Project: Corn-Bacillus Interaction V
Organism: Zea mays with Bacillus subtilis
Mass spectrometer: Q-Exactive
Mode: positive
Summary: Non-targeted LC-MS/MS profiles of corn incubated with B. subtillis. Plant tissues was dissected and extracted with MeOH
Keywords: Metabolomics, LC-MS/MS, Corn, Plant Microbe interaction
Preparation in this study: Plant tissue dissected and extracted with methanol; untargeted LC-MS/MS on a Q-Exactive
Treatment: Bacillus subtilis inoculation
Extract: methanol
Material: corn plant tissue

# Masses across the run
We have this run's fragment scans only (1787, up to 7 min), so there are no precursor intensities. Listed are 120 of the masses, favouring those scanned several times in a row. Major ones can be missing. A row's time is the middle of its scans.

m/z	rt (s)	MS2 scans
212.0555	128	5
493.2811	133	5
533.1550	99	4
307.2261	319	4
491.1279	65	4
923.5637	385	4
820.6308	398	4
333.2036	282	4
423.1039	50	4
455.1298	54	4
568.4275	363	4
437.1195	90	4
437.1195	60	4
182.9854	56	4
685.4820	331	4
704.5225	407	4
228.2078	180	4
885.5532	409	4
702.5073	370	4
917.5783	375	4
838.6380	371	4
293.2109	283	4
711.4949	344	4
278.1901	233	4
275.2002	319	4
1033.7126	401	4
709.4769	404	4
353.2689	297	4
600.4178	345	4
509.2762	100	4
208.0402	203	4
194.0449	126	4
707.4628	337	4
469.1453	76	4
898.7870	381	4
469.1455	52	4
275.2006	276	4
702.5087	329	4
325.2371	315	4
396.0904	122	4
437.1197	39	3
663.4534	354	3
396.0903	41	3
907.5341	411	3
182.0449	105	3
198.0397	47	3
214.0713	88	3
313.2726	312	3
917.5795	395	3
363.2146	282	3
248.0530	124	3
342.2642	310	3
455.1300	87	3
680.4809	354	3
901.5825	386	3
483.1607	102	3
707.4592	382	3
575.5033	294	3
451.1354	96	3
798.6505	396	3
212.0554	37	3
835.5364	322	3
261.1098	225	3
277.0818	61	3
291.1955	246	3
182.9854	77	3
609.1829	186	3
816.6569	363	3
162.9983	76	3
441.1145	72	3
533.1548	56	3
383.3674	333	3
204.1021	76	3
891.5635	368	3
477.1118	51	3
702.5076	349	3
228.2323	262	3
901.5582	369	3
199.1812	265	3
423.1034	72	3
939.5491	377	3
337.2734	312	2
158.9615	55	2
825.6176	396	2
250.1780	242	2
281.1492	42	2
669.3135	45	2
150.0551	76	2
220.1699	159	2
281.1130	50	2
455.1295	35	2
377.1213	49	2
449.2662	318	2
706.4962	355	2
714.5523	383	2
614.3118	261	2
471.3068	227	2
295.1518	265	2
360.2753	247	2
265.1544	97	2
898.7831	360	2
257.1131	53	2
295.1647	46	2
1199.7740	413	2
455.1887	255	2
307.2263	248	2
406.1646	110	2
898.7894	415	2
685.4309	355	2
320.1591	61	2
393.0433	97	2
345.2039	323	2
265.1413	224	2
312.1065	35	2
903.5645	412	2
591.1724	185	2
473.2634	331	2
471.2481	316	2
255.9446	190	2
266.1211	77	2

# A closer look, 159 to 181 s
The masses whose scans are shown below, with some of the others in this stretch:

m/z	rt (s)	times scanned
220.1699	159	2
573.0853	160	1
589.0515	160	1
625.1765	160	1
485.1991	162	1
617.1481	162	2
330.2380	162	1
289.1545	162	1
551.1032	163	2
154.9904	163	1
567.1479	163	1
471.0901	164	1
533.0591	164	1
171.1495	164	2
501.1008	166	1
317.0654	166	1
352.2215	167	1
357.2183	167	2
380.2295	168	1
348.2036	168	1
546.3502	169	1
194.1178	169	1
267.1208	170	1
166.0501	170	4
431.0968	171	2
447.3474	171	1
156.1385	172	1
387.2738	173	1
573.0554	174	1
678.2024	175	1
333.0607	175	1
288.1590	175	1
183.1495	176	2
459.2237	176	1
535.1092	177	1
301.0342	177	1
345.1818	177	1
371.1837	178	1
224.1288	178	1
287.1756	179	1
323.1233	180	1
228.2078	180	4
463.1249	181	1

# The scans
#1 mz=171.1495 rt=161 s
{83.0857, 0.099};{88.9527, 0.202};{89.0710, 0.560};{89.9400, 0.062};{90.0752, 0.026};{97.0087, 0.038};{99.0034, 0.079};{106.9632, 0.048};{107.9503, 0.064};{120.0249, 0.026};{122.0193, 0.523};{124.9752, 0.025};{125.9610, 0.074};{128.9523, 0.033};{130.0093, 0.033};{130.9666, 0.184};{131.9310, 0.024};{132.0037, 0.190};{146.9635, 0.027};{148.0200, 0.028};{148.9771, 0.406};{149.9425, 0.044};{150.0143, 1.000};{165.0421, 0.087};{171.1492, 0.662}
Tentative composition C9H19N2O+. Possibly formed in the source. Some main peaks are unassigned, so the spectrum may be mixed.

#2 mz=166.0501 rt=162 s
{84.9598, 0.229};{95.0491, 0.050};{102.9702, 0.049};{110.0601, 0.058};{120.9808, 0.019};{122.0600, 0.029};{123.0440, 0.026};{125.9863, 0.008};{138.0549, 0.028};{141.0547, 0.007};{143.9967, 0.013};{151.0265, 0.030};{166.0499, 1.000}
Probably not a sample metabolite as such: calcium adduct ion, CaC2H12N3O3+.

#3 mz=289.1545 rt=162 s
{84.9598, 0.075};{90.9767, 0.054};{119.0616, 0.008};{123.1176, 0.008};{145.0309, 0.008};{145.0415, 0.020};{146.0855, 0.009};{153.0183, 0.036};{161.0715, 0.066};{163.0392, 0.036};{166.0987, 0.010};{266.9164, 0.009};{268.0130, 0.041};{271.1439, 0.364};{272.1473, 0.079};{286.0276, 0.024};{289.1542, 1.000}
Tentative composition C16H21N2O3+. The call may need more than this one scan.
Annotated peaks:
m/z 161.0715 C9H9N2O+
m/z 163.0392 C9H7O3+
m/z 271.1439 C16H19N2O2+ loss of H2O
m/z 289.1542 C16H21N2O3+ (precursor)

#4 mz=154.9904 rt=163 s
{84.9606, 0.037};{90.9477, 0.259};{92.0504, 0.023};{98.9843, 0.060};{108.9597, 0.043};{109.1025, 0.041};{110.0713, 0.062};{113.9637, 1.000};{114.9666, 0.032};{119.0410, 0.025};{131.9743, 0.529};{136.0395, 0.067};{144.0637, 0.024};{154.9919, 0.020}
Likely inorganic or metal-containing ion.

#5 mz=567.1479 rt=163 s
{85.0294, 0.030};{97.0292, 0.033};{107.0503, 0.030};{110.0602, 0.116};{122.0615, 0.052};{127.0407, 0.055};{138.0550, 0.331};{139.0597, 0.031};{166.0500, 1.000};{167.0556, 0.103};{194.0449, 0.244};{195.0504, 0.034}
Fragments with one fitting formula: 138.0550 C7H8NO2+, 110.0602 C6H8NO+. No formula scored well. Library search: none.

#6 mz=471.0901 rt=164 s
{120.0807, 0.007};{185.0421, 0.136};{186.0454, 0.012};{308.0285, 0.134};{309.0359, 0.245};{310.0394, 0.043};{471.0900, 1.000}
Likely Kaempferol-3-O-glucoside, O=c1c(OC2OC(CO)C(O)C(O)C2O)c(-c2ccc(O)cc2)oc2cc(O)cc(O)c12 or a close isomer (C21H20O11, [M+Na]+). Class: Flavonoids.
Annotated peaks:
m/z 185.0421 C6H10NaO5+
m/z 308.0285 C15H9NaO6+•
m/z 309.0359 C15H10NaO6+
m/z 471.0900 C21H20NaO11+ (precursor)

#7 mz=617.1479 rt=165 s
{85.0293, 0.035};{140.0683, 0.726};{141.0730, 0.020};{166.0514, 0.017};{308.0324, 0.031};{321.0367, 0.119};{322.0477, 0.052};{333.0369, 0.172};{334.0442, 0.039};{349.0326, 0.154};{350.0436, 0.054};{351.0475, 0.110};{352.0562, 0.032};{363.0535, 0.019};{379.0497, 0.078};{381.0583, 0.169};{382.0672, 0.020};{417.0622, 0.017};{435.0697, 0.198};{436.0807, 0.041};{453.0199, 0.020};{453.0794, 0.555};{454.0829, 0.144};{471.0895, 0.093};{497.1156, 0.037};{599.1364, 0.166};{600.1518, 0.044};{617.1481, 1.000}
Composition C27H30NaO15+; not identified further.
Annotated peaks:
m/z 85.0293 C4H5O2+
m/z 321.0367 C16H10NaO6+
m/z 333.0369 C17H10NaO6+
m/z 349.0326 C17H10NaO7+
m/z 351.0475 C17H12NaO7+
m/z 381.0583 C18H14NaO8+
m/z 435.0697 C21H16NaO9+
m/z 453.0794 C21H18NaO10+
m/z 471.0895 C21H20NaO11+
m/z 599.1364 C27H28NaO14+ loss of H2O
m/z 617.1481 C27H30NaO15+ (precursor)

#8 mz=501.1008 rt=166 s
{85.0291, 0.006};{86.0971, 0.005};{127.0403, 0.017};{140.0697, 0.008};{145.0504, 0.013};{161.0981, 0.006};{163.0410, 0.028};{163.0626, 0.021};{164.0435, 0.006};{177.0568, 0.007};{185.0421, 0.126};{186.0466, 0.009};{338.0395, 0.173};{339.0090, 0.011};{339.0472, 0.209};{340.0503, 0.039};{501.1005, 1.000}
[M+Na]+ of C22H22O12; a weak lead is Isorhamnetin-3-O-glucoside, COc1cc(-c2oc3cc(O)cc(O)c3c(=O)c2OC2OC(CO)C(O)C(O)C2O)ccc1O or something close to it. Class: Flavonoids.
Annotated peaks:
m/z 145.0504 C6H9O4+
m/z 185.0421 C6H10NaO5+
m/z 338.0395 C16H11NaO7+•
m/z 339.0472 C16H12NaO7+
m/z 501.1005 C22H22NaO12+ (precursor)

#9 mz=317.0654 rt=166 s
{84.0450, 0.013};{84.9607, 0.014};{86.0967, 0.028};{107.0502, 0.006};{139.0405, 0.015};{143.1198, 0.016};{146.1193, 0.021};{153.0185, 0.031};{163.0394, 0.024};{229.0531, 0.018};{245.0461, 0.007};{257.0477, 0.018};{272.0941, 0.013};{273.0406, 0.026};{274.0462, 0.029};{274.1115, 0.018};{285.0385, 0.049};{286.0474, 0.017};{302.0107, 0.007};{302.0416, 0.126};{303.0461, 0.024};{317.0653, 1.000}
Precursor loses CH4O to 285.0385. Fragments with one fitting formula: 86.0967 C5H12N+, 84.0450 C4H6NO+. Commonly read as 86.0967 (leucine or isoleucine immonium), though other structures fit. No formula scored well. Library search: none.

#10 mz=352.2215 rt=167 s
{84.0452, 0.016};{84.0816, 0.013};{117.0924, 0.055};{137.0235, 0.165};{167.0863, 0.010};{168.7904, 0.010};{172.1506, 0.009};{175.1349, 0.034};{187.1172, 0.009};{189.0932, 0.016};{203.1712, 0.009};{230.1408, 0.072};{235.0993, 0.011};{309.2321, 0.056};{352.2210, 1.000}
Fragments with one fitting formula: 84.0816 C5H10N+, 84.0452 C4H6NO+. No formula scored well. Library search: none.

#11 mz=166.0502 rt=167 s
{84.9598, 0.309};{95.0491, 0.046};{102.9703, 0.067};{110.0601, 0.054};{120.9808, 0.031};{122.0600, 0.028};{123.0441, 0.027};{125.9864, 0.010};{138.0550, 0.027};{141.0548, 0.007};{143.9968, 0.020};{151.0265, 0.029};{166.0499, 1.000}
Probably not a sample metabolite as such: calcium adduct ion, CaC2H12N3O3+.

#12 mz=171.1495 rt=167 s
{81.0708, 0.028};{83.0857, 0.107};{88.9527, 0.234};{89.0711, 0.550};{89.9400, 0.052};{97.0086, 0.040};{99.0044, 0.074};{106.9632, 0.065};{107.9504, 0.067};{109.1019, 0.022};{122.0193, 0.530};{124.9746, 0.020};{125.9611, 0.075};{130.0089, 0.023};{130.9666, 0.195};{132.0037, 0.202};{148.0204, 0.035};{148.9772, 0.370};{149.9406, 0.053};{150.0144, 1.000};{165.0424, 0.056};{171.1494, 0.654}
Tentative composition C9H19N2O+. The call may need more than this one scan. Some main peaks are unassigned, so the spectrum may be mixed.

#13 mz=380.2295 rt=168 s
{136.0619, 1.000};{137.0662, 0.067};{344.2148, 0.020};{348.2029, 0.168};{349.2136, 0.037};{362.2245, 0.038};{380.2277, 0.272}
Precursor loses CH4O to 348.2029. No formula scored well. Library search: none.

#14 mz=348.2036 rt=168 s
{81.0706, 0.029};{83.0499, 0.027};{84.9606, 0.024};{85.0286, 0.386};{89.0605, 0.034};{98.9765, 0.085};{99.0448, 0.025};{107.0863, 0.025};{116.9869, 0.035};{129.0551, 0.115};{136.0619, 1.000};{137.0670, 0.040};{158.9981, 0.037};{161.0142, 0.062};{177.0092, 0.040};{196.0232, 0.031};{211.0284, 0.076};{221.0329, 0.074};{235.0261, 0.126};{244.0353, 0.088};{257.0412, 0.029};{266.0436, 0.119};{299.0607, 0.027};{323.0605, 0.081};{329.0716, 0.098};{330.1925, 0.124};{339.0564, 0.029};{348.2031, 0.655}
C17H26N5O3+; most likely C17H25N5O3 as [M+H]+. No structure assigned. This scan alone may not settle the call.
Annotated peaks:
m/z 85.0286 C4H5O2+
m/z 129.0551 C6H9O3+
m/z 136.0619 C5H6N5+
m/z 330.1925 C17H24N5O2+ loss of H2O
m/z 348.2031 C17H26N5O3+ (precursor)

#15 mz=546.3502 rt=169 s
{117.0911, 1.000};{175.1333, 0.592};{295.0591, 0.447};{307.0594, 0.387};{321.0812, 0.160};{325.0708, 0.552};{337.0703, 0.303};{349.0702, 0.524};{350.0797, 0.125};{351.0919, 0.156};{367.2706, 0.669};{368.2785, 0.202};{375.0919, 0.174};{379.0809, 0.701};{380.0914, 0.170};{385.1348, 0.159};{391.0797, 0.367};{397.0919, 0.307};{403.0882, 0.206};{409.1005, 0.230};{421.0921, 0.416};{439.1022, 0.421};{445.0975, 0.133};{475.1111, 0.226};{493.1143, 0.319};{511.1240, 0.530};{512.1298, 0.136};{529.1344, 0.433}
Tentative composition C24H52NO12+. Some main peaks are unassigned, so the spectrum may be mixed.

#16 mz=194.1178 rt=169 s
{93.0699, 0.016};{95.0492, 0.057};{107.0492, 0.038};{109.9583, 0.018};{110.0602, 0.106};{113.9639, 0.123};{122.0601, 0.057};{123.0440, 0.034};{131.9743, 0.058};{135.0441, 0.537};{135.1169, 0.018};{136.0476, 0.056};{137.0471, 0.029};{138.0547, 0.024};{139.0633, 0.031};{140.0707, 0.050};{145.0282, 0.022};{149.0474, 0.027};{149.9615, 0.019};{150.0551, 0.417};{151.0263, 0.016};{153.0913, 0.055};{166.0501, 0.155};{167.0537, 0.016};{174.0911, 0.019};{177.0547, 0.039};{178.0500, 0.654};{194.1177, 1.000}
C11H16NO2+; most likely C11H15NO2 as [M+H]+. No structure assigned.
Annotated peaks:
m/z 95.0492 C6H7O+ loss of C5H9NO
m/z 107.0492 C7H7O+ loss of C4H9NO
m/z 110.0602 C6H8NO+ loss of C5H8O
m/z 122.0601 C7H8NO+ loss of C4H8O
m/z 123.0440 C7H7O2+ loss of C4H9N
m/z 135.0441 C8H7O2+ loss of C3H9N
m/z 140.0707 C7H10NO2+ loss of C4H6
m/z 150.0551 C8H8NO2+ loss of C3H8
m/z 153.0913 C9H13O2+ loss of C2H3N
m/z 194.1177 C11H16NO2+ (precursor)

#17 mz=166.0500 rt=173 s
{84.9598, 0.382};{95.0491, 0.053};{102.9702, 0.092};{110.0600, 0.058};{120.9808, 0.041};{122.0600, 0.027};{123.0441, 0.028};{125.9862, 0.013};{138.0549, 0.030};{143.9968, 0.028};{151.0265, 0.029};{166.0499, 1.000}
Probably not a sample metabolite as such: calcium adduct ion, CaC2H12N3O3+.

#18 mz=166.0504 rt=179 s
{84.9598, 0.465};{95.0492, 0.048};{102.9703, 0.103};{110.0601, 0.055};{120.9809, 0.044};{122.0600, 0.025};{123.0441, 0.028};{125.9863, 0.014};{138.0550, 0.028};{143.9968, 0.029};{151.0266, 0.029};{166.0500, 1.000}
Probably not a sample metabolite as such: calcium adduct ion, CaC2H12N3O3+.

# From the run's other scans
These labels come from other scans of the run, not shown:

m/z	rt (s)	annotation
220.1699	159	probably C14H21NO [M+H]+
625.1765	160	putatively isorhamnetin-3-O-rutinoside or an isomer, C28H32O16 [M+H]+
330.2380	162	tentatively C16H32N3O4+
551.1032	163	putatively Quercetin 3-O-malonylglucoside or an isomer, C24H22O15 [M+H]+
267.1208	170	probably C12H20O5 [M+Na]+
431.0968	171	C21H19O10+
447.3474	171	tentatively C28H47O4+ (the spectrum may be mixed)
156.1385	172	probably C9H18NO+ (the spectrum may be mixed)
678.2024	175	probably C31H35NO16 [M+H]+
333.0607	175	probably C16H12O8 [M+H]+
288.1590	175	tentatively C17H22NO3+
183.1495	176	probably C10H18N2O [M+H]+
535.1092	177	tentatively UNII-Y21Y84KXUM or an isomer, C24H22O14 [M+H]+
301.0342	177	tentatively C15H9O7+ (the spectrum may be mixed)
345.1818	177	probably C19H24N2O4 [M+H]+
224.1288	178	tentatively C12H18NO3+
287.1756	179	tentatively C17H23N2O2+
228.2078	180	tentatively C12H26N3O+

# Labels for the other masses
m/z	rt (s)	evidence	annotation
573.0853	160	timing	probably [M+Na]+ of the molecule that gives 551.1032 (putatively Quercetin 3-O-malonylglucoside or an isomer)
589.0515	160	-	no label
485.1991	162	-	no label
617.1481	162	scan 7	C27H30NaO15+
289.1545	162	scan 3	tentatively C16H21N2O3+
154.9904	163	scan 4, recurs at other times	probably an inorganic or metal-containing ion (perhaps background, or a peak's tail)
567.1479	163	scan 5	no label
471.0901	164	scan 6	likely Kaempferol-3-O-glucoside or an isomer, C21H20O11 [M+Na]+
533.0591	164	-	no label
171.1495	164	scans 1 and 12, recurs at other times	tentatively C9H19N2O+ (the spectrum may be mixed) (perhaps background, or a peak's tail)
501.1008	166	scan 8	tentatively Isorhamnetin-3-O-glucoside or an isomer, C22H22O12 [M+Na]+
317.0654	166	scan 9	no label
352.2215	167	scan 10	no label
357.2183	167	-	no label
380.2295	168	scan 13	no label
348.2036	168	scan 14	probably C17H25N5O3 [M+H]+
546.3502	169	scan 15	tentatively C24H52NO12+ (the spectrum may be mixed)
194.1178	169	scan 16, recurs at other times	probably C11H15NO2 [M+H]+ (perhaps background, or a peak's tail)
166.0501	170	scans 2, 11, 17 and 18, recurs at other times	probably a calcium adduct ion (perhaps background, or a peak's tail)
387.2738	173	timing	probably [2M+Na]+ of the molecule that gives 183.1495 (C10H18N2O)
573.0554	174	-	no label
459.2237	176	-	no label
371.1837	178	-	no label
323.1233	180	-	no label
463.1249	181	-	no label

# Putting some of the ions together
- At 163 s, 2 masses probably come from one molecule, putatively Quercetin 3-O-malonylglucoside or an isomer (C24H22O15): 551.1032 [M+H]+ and 573.0853 [M+Na]+.
- At 176 s, 2 masses probably come from one molecule, C10H18N2O: 183.1495 [M+H]+ and 387.2738 [2M+Na]+.